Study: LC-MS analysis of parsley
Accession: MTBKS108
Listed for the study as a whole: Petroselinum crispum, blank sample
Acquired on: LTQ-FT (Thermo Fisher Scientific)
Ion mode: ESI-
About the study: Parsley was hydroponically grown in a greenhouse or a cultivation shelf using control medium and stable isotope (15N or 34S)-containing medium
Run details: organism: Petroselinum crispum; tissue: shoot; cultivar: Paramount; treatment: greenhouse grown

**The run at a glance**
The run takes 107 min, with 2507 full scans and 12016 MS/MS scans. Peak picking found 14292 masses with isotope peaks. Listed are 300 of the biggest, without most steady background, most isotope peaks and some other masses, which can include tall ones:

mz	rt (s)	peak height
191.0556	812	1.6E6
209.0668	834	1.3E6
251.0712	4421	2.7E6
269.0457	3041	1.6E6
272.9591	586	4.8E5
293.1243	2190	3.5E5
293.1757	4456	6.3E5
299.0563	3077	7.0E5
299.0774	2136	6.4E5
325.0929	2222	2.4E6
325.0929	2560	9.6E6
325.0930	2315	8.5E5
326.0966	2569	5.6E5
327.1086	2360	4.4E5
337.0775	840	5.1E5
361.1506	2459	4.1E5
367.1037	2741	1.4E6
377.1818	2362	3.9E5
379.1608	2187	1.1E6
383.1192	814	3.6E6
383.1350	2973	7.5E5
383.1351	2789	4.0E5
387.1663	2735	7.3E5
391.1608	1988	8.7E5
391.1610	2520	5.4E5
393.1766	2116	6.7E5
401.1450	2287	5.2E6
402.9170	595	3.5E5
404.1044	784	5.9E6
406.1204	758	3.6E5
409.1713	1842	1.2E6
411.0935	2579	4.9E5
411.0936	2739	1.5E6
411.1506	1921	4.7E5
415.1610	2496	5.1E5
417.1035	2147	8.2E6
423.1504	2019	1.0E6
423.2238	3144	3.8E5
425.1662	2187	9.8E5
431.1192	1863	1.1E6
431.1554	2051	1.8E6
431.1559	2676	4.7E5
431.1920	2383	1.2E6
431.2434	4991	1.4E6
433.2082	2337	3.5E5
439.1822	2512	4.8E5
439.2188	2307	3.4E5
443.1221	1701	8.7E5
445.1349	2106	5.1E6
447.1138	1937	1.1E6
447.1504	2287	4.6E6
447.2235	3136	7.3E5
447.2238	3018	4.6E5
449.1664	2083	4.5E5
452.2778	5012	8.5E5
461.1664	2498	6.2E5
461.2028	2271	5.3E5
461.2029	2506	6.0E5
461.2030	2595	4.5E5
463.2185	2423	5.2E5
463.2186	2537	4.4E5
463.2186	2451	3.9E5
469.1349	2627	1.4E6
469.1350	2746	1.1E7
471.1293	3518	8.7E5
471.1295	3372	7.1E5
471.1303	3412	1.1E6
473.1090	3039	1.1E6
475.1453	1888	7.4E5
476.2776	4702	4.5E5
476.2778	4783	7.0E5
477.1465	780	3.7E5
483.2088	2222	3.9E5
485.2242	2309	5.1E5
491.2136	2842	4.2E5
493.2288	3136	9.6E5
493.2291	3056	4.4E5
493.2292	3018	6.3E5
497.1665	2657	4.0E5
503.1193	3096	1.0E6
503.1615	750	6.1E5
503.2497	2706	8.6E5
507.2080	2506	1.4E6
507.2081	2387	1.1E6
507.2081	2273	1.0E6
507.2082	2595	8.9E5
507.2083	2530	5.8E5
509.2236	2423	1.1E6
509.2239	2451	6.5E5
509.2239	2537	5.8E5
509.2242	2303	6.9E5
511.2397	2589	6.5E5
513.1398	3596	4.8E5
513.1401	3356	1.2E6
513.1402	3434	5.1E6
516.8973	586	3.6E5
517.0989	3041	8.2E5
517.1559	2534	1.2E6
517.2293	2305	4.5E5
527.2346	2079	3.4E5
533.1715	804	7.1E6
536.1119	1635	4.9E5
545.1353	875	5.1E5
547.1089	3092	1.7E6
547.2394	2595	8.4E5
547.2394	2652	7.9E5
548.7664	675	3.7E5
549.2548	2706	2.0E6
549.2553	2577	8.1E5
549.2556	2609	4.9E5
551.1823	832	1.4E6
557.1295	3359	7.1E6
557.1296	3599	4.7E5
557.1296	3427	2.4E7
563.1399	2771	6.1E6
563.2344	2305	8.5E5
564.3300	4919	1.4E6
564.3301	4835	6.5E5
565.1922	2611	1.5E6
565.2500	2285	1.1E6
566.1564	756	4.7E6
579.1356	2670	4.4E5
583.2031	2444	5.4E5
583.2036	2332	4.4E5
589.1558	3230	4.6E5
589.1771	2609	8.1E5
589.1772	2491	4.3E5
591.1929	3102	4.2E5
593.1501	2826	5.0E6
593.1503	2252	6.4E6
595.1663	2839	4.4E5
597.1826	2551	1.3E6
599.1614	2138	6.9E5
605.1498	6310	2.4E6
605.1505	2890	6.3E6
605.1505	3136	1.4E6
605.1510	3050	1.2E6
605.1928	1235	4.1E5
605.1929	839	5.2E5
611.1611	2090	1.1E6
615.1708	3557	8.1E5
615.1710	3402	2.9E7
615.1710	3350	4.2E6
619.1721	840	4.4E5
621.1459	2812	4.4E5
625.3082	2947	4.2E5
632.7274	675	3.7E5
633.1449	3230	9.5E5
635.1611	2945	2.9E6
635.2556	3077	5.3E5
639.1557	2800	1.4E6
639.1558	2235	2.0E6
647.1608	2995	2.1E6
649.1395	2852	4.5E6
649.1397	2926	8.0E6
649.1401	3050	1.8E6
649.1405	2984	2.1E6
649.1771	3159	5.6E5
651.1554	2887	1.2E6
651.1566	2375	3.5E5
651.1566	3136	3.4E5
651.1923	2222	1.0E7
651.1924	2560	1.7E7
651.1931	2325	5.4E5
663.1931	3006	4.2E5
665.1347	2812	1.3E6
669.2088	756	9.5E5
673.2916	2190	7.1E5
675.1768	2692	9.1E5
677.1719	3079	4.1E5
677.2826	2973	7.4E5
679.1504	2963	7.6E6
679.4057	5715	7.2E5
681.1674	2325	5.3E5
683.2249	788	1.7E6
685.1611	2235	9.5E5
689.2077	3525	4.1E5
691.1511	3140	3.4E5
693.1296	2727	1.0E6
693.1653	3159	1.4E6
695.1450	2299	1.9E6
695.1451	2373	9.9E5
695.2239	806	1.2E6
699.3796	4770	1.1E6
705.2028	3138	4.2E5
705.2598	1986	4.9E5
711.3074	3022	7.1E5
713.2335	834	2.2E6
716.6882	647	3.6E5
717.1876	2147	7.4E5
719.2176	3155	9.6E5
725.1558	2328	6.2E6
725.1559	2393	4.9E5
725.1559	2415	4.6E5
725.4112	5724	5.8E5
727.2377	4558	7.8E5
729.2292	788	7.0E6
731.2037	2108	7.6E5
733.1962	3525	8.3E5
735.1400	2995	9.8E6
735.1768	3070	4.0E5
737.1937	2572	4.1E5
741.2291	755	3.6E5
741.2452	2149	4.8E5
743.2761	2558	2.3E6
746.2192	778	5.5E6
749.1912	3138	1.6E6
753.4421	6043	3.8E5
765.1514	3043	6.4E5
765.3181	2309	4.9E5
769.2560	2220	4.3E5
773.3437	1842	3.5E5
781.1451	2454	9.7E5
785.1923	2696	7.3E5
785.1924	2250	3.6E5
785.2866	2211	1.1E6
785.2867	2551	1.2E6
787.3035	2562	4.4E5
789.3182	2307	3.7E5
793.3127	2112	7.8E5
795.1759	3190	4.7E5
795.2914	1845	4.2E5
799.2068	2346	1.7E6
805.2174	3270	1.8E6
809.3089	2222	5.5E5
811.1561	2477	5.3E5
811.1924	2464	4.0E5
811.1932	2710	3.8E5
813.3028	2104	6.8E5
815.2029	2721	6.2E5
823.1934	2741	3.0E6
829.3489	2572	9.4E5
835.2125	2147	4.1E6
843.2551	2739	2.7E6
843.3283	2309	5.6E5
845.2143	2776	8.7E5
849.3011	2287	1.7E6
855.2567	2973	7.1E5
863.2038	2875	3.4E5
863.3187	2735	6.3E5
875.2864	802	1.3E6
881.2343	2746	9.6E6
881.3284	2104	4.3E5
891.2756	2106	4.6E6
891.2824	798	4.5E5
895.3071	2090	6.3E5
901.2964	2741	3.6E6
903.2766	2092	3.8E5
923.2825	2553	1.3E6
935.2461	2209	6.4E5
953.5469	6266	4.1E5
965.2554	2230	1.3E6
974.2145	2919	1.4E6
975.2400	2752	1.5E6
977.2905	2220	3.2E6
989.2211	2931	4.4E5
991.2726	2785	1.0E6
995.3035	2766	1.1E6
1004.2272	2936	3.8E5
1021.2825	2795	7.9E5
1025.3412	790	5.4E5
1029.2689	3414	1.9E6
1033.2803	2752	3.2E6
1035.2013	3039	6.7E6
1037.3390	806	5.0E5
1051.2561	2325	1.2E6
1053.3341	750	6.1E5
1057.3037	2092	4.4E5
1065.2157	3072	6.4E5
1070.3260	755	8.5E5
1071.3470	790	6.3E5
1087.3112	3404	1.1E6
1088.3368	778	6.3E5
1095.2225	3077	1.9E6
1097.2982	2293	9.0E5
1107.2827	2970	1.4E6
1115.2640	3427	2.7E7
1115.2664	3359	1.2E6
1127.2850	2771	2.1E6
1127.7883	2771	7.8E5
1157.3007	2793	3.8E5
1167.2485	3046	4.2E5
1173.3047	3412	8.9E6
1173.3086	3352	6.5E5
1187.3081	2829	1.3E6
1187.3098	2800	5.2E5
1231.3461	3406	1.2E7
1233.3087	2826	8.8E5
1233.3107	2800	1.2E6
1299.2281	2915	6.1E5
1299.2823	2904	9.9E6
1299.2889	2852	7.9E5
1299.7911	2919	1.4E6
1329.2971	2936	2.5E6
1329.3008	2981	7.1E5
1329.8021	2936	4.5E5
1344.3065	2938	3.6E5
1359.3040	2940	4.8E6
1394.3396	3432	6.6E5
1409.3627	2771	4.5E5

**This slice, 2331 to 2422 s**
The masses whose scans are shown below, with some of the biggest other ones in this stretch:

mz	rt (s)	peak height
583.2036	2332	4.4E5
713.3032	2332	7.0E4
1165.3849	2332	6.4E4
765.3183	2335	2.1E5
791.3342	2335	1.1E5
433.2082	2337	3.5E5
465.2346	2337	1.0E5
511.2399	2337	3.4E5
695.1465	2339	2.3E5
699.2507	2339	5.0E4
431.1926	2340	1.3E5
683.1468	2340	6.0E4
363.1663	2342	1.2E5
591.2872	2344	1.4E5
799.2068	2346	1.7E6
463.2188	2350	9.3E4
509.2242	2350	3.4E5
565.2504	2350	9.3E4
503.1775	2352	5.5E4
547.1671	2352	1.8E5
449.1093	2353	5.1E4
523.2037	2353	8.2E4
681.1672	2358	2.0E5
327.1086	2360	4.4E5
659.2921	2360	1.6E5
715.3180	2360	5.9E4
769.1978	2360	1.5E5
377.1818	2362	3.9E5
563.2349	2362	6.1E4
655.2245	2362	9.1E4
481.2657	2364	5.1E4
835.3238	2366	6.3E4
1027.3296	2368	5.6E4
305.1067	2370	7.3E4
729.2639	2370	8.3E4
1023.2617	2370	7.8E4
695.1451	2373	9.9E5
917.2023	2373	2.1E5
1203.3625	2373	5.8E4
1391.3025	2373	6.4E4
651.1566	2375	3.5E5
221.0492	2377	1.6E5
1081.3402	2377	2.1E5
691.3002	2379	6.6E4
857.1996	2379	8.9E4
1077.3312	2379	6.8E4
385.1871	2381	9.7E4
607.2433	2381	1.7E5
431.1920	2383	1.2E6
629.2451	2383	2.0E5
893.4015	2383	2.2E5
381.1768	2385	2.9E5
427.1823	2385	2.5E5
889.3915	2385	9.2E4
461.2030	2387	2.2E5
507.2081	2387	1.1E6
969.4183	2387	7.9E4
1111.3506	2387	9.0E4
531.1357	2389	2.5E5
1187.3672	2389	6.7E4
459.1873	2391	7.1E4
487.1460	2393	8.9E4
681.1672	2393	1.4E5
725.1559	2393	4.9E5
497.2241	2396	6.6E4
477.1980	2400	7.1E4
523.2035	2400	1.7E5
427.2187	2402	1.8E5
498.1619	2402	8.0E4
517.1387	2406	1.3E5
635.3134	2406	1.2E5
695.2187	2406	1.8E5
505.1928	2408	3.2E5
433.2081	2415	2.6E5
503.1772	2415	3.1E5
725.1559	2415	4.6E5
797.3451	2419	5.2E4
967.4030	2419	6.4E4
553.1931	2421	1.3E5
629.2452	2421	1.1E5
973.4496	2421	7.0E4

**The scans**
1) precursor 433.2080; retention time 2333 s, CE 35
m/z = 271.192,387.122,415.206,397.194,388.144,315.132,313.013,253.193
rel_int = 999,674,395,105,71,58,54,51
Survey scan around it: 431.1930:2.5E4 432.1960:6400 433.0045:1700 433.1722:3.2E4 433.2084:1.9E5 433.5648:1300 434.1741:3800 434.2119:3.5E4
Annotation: Ion formula probably C20H33O10-. Some main peaks are unassigned, so the spectrum may be mixed.

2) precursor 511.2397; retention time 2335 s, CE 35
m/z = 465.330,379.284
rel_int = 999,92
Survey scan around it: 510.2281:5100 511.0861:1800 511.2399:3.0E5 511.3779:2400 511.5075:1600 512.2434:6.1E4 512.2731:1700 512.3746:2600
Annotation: Composition C22H39O13-; not identified further. This scan alone may not settle the call. Some main peaks are unassigned, so the spectrum may be mixed.

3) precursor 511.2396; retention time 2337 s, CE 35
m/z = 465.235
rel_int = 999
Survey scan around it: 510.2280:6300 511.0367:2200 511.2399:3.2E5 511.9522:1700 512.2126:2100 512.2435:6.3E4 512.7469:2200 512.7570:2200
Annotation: Composition C22H39O13-; not identified further.
Peaks:
465.235 = C21H37O11- (CH2O2 lost)

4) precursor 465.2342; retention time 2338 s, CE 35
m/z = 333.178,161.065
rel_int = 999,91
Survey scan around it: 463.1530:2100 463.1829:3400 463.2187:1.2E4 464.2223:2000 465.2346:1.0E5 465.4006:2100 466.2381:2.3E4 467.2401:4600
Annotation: Appears at about the same time as scan 3, which has this ion among its fragments, so it may be a piece formed before the scan. From this scan alone: Composition C21H37O11-; not identified further. Another ion of the same compound would help confirm this.

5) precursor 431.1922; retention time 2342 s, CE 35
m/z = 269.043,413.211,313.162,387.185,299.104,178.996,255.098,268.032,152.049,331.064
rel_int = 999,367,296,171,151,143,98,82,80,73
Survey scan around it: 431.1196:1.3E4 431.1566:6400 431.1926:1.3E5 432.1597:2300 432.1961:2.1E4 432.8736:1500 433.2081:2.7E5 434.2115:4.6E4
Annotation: Ion formula probably C20H31O10-. This scan alone may not settle the call. Some main peaks are unassigned, so the spectrum may be mixed.

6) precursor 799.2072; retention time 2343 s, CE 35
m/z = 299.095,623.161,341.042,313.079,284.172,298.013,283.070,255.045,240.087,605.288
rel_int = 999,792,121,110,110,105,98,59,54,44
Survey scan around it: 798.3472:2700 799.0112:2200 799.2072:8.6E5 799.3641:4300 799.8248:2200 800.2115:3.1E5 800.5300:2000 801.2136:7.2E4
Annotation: Ion formula probably C38H39O19-. This scan alone may not settle the call.

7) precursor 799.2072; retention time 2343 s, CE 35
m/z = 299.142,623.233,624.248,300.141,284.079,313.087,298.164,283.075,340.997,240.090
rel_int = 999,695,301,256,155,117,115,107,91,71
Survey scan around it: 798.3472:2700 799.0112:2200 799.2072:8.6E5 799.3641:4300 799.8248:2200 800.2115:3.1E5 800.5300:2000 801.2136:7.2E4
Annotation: Ion formula probably C38H39O19-. This scan alone may not settle the call.

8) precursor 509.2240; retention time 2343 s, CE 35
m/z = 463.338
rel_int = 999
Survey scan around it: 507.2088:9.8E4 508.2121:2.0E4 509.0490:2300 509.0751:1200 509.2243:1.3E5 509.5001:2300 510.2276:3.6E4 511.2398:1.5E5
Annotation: Ion formula probably C22H37O13-. This scan alone may not settle the call. Some main peaks are unassigned, so the spectrum may be mixed.

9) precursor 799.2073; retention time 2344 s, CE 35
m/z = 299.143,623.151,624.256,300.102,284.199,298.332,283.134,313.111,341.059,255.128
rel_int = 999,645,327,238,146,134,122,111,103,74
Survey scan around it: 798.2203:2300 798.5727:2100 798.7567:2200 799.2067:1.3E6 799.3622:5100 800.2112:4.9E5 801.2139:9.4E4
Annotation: [M-H]- of C38H40O19; a weak lead is isoscoparin 2''-[6-(E)-feruloylglucoside], COc1cc(C=CC(=O)OCC2OC(OC3C(c4c(O)cc5oc(-c6ccc(O)c(OC)c6)cc(=O)c5c4O)OC(CO)C(O)C3O)C(O)C(O)C2O)ccc1O or something close to it. This scan alone may not settle the call.
Candidates for C38H40O19 [M-H]-, with the chance of each:
isoscoparin 2''-[6-(E)-feruloylglucoside], COc1cc(C=CC(=O)OCC2OC(OC3C(c4c(O)cc5oc(-c6ccc(O)c(OC)c6)cc(=O)c5c4O)OC(CO)C(O)C3O)C(O)C(O)C2O)ccc1O 0.09
COc1cc(C=CC(=O)OCC2OC(Oc3c(-c4ccc(O)c(OC)c4)oc4cc(O)cc(O)c4c3=O)C(OC3OC(C)C(O)C(O)C3O)C(O)C2O)ccc1O 0.08
CCC1OC(Oc2c(-c3ccc(O)c(O)c3)oc3cc(O)cc(O)c3c2=O)C(OC2OC(COC(=O)C=Cc3ccc(O)c(OC)c3)C(O)C(O)C2O)C(O)C1O 0.06
COc1cc(C=CC(=O)OCC2OC(OC3C(Oc4c(-c5ccc(O)c(O)c5)oc5cc(C)cc(O)c5c4=O)OC(CO)C(O)C3O)C(O)C(O)C2O)ccc1O 0.04
Isorhamnetin 3-(3'''-ferulylrobinobioside), COc1cc(C=CC(=O)OC2C(O)C(C)OC(OCC3OC(Oc4c(-c5ccc(O)c(OC)c5)oc5cc(O)cc(O)c5c4=O)C(O)C(O)C3O)C2O)ccc1O 0.03
none of these 0.70
Peaks:
300.102 = C17H16O5-•
299.143 = C22H19O-
283.134 = C18H19O3-

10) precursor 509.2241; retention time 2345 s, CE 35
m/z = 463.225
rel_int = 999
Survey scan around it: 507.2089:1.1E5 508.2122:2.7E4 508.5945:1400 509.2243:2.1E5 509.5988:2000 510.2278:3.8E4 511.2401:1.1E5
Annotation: Ion formula probably C22H37O13-. This scan alone may not settle the call.

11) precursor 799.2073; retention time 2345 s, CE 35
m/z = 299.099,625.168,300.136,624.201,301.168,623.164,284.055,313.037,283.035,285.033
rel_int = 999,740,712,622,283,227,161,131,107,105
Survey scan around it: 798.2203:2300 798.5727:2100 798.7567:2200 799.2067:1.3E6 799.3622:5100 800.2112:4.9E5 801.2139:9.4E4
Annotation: [M-H]- of C38H40O19; a weak lead is isoscoparin 2''-[6-(E)-feruloylglucoside], COc1cc(C=CC(=O)OCC2OC(OC3C(c4c(O)cc5oc(-c6ccc(O)c(OC)c6)cc(=O)c5c4O)OC(CO)C(O)C3O)C(O)C(O)C2O)ccc1O or something close to it. This scan alone may not settle the call.
Candidates for C38H40O19 [M-H]-, with the chance of each:
isoscoparin 2''-[6-(E)-feruloylglucoside], COc1cc(C=CC(=O)OCC2OC(OC3C(c4c(O)cc5oc(-c6ccc(O)c(OC)c6)cc(=O)c5c4O)OC(CO)C(O)C3O)C(O)C(O)C2O)ccc1O 0.09
COc1cc(C=CC(=O)OCC2OC(Oc3c(-c4ccc(O)c(OC)c4)oc4cc(O)cc(O)c4c3=O)C(OC3OC(C)C(O)C(O)C3O)C(O)C2O)ccc1O 0.08
CCC1OC(Oc2c(-c3ccc(O)c(O)c3)oc3cc(O)cc(O)c3c2=O)C(OC2OC(COC(=O)C=Cc3ccc(O)c(OC)c3)C(O)C(O)C2O)C(O)C1O 0.06
COc1cc(C=CC(=O)OCC2OC(OC3C(Oc4c(-c5ccc(O)c(O)c5)oc5cc(C)cc(O)c5c4=O)OC(CO)C(O)C3O)C(O)C(O)C2O)ccc1O 0.04
Isorhamnetin 3-(3'''-ferulylrobinobioside), COc1cc(C=CC(=O)OC2C(O)C(C)OC(OCC3OC(Oc4c(-c5ccc(O)c(OC)c5)oc5cc(O)cc(O)c5c4=O)C(O)C(O)C3O)C2O)ccc1O 0.03
none of these 0.70
Peaks:
624.201 = C36H32O10-•
623.164 = C28H31O16-
313.037 = C16H9O7-
300.136 = C18H20O4-•
299.099 = C10H19O10-
284.055 = C12H12O8-•

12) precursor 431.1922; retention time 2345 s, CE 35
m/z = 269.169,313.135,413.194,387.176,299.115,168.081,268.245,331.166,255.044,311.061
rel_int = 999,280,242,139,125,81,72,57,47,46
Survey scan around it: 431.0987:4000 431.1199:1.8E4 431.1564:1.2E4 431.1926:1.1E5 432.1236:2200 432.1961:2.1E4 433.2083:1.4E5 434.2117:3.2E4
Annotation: Ion formula probably C20H31O10-. This scan alone may not settle the call. Some main peaks are unassigned, so the spectrum may be mixed.

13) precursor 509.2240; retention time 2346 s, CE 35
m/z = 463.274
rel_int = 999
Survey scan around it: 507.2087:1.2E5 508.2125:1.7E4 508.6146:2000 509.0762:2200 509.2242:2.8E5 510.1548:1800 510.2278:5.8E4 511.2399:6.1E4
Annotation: Ion formula probably C22H37O13-. This scan alone may not settle the call. Some main peaks are unassigned, so the spectrum may be mixed.

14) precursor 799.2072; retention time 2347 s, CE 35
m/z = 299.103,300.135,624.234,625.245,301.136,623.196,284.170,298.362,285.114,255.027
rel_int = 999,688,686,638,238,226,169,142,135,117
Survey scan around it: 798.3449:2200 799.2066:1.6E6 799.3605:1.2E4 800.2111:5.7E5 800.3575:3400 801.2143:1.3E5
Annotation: Ion formula probably C38H39O19-. This scan alone may not settle the call.
Peaks:
300.135 = C18H20O4-•
285.114 = C17H17O4-

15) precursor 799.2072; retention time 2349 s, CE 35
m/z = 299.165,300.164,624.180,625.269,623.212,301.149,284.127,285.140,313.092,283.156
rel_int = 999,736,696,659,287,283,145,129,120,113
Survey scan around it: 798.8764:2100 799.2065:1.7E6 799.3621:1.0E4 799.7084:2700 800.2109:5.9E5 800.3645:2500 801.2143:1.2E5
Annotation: Ion formula probably C38H39O19-. This scan alone may not settle the call.

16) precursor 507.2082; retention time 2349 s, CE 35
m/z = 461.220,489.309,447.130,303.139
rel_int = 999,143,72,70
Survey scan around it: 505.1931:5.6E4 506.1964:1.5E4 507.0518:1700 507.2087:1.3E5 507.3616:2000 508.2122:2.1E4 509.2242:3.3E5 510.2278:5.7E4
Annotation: Ion formula probably C22H35O13-. This scan alone may not settle the call. Some main peaks are unassigned, so the spectrum may be mixed.

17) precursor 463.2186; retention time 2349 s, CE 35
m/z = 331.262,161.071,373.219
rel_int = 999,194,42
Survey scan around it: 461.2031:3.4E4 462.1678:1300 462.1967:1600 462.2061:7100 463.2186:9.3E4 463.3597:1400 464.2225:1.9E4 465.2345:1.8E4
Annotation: Ion formula probably C21H35O11-. Another ion of the same compound would help confirm this. Some main peaks are unassigned, so the spectrum may be mixed.

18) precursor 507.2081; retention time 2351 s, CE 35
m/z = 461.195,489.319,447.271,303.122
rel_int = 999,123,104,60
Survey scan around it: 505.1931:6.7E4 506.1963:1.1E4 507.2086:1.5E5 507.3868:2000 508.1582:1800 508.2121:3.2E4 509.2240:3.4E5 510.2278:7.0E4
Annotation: Ion formula probably C22H35O13-. This scan alone may not settle the call.

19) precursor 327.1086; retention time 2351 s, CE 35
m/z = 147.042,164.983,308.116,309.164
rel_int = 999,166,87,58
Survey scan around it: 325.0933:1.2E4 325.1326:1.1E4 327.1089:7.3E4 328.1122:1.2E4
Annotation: Ion formula probably C15H19O8-. Some main peaks are unassigned, so the spectrum may be mixed.

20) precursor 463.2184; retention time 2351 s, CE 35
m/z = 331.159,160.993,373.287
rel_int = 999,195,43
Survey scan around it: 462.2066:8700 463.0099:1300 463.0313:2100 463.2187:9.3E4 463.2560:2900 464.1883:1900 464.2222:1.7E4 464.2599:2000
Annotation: Ion formula probably C21H35O11-. Another ion of the same compound would help confirm this.

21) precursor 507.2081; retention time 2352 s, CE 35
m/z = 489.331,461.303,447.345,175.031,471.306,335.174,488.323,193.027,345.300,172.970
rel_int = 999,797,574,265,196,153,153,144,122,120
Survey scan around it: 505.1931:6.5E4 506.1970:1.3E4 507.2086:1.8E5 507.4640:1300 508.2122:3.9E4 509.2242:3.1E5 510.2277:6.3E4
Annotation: Ion formula probably C22H35O13-. This scan alone may not settle the call. Some main peaks are unassigned, so the spectrum may be mixed.

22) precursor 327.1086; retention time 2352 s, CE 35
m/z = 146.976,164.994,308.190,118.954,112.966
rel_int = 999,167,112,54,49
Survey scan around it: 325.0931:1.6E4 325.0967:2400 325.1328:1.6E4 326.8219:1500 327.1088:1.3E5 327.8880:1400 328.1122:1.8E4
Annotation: Ion formula probably C15H19O8-. This scan alone may not settle the call. Some main peaks are unassigned, so the spectrum may be mixed.

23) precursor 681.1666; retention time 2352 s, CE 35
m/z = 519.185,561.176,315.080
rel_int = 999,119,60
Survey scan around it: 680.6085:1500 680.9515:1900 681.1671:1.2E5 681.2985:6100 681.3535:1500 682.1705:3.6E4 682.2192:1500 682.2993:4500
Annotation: Ion formula probably C30H33O18-. This scan alone may not settle the call.
Peaks:
519.185 = C26H31O11-

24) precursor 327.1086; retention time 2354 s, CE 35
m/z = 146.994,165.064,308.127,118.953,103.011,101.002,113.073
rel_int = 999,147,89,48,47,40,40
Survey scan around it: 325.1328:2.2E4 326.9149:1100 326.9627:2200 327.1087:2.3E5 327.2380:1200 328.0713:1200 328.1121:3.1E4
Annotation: Ion formula probably C15H19O8-. This scan alone may not settle the call.
Candidates for C15H20O8 [M-H]-, with the chance of each:
O=C(CCOC1OC(CO)C(O)C(O)C1O)c1ccc(O)cc1 0.11
Oc1ccc(C=CCOCC2OC(O)C(O)C(O)C2O)cc1O 0.03
none of these 0.86
Peaks:
146.994 = C4H3O6-

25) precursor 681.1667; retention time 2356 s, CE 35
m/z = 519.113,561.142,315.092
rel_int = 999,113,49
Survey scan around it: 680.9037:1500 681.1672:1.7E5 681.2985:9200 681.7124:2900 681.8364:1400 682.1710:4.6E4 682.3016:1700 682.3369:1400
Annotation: Ion formula probably C30H33O18-.
Candidates for C30H34O18 [M-H]-, with the chance of each:
CC(O)C(=O)OC1C(Oc2c(-c3ccc(OC4OC(CO)C(O)C(O)C4O)cc3)oc3cc(O)cc(O)c3c2=O)OC(CO)C(O)C1O 0.10
none of these 0.90
Peaks:
519.113 = C24H23O13-
315.092 = C10H19O11-

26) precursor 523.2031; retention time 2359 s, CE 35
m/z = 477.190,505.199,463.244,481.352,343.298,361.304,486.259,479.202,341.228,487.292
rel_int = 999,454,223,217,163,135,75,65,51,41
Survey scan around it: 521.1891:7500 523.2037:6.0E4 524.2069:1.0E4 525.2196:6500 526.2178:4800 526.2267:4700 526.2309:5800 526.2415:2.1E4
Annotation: Ion formula probably C22H35O14-. Another ion of the same compound would help confirm this.

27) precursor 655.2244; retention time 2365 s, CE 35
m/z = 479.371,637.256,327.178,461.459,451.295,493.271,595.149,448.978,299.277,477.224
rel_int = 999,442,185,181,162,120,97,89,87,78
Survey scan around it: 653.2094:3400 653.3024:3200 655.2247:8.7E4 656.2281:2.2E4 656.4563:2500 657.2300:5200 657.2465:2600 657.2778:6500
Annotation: Ion formula probably C30H39O16-. This scan alone may not settle the call. Some main peaks are unassigned, so the spectrum may be mixed.

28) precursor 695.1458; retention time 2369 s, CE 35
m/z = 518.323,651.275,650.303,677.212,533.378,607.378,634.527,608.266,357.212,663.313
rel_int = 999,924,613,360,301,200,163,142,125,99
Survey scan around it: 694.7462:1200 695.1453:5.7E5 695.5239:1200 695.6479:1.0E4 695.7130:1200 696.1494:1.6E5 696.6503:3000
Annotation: Ion formula probably C30H31O19-. This scan alone may not settle the call. Some main peaks are unassigned, so the spectrum may be mixed.

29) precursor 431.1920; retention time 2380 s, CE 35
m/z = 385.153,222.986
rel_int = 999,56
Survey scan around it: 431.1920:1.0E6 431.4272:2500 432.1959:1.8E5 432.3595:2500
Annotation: Ion formula probably C20H31O10-. This scan alone may not settle the call.

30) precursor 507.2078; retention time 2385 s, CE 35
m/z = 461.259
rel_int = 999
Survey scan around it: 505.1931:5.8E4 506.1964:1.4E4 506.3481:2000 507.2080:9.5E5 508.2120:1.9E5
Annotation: Ion formula probably C22H35O13-. Another ion of the same compound would help confirm this. Some main peaks are unassigned, so the spectrum may be mixed.

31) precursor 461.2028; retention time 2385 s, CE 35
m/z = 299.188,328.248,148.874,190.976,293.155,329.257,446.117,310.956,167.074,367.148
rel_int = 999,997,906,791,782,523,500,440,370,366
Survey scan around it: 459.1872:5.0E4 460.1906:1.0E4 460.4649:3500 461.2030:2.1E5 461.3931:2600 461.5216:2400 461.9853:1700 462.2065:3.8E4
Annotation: Ion formula probably C21H33O11-. Some main peaks are unassigned, so the spectrum may be mixed.

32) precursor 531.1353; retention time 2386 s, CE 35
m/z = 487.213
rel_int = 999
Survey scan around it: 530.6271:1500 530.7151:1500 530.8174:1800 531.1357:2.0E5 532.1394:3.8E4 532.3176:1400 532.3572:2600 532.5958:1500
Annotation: Ion formula probably C22H27O15-. This scan alone may not settle the call. Some main peaks are unassigned, so the spectrum may be mixed.

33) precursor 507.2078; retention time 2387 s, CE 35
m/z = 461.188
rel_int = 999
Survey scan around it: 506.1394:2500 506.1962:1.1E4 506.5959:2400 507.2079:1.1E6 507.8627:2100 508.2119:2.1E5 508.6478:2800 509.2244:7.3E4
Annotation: Ion formula probably C22H35O13-. Another ion of the same compound would help confirm this. Some main peaks are unassigned, so the spectrum may be mixed.

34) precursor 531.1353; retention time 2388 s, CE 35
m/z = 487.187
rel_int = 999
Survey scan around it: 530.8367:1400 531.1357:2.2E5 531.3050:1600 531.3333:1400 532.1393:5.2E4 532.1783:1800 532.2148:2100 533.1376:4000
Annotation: Ion formula probably C22H27O15-. This scan alone may not settle the call. Some main peaks are unassigned, so the spectrum may be mixed.

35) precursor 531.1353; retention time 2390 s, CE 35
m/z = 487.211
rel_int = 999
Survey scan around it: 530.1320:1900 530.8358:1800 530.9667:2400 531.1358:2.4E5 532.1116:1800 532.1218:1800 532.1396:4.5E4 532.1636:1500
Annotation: Ion formula probably C22H27O15-. This scan alone may not settle the call. Some main peaks are unassigned, so the spectrum may be mixed.

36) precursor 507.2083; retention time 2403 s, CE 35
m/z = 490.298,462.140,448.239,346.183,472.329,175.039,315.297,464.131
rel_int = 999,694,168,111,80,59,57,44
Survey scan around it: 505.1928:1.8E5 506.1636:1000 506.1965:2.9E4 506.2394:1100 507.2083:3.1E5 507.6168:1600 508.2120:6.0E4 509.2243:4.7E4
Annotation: Ion formula probably C22H35O13-. Another ion of the same compound would help confirm this. Some main peaks are unassigned, so the spectrum may be mixed.

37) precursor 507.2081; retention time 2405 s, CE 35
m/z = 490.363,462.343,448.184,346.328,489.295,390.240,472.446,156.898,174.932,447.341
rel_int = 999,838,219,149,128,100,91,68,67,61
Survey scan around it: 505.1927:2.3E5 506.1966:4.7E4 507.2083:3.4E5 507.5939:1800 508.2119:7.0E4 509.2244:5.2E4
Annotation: Ion formula probably C22H35O13-. Another ion of the same compound would help confirm this. Some main peaks are unassigned, so the spectrum may be mixed.

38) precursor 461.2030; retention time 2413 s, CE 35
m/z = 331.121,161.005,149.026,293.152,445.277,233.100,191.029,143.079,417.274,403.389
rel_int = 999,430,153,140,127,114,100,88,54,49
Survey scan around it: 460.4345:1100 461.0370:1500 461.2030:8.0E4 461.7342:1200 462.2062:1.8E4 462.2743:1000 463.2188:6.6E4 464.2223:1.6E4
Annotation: Ion formula probably C21H33O11-. This scan alone may not settle the call.

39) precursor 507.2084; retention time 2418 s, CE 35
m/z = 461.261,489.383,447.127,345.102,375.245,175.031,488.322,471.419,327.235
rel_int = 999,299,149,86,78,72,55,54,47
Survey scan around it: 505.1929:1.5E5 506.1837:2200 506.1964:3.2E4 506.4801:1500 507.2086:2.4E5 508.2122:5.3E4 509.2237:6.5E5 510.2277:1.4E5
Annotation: Ion formula probably C22H35O13-. Another ion of the same compound would help confirm this. Some main peaks are unassigned, so the spectrum may be mixed.

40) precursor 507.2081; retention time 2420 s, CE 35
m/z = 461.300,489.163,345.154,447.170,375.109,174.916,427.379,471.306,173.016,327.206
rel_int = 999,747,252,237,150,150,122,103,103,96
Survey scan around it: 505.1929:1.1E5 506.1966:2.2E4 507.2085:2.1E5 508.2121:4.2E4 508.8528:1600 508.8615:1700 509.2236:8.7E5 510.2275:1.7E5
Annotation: Ion formula probably C22H35O13-. Another ion of the same compound would help confirm this. Some main peaks are unassigned, so the spectrum may be mixed.

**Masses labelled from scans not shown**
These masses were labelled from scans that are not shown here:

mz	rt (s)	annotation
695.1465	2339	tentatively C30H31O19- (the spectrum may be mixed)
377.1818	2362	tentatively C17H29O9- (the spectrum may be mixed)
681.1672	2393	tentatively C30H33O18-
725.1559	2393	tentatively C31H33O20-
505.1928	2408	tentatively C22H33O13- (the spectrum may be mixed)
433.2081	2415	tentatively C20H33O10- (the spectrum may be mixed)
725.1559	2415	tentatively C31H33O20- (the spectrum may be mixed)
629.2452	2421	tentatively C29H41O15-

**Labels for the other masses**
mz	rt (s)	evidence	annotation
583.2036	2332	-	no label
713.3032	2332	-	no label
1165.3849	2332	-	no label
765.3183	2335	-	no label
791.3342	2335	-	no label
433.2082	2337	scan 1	tentatively C20H33O10- (the spectrum may be mixed)
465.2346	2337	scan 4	probably C21H37O11-
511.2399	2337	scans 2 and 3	probably C22H39O13- (the spectrum may be mixed)
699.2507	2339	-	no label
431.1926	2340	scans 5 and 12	tentatively C20H31O10- (the spectrum may be mixed)
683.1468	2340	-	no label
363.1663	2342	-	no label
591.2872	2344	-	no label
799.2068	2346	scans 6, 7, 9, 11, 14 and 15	tentatively isoscoparin 2''-[6-(E)-feruloylglucoside] or an isomer, C38H40O19 [M-H]-
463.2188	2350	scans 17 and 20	tentatively C21H35O11- (the spectrum may be mixed)
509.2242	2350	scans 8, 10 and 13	tentatively C22H37O13- (the spectrum may be mixed)
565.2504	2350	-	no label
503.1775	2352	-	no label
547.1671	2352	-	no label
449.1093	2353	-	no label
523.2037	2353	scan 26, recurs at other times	tentatively C22H35O14- (perhaps background, or a peak's tail)
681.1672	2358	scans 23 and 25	tentatively C30H33O18-
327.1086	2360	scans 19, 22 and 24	tentatively C15H19O8- (the spectrum may be mixed)
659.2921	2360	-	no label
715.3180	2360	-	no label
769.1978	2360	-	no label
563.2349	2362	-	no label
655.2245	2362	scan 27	tentatively C30H39O16- (the spectrum may be mixed)
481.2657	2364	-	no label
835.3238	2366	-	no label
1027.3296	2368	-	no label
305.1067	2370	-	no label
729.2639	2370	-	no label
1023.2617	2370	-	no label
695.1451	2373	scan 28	tentatively C30H31O19- (the spectrum may be mixed)
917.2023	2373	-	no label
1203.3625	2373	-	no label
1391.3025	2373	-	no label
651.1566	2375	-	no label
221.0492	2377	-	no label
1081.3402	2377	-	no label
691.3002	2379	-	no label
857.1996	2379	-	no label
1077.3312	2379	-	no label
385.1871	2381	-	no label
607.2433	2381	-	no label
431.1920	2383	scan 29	tentatively C20H31O10-
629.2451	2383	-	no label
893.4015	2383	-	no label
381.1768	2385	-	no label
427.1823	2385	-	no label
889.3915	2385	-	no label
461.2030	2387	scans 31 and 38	tentatively C21H33O11- (the spectrum may be mixed)
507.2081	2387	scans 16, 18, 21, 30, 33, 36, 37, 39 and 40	tentatively C22H35O13- (the spectrum may be mixed)
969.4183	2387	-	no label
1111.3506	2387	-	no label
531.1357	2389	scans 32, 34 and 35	tentatively C22H27O15- (the spectrum may be mixed)
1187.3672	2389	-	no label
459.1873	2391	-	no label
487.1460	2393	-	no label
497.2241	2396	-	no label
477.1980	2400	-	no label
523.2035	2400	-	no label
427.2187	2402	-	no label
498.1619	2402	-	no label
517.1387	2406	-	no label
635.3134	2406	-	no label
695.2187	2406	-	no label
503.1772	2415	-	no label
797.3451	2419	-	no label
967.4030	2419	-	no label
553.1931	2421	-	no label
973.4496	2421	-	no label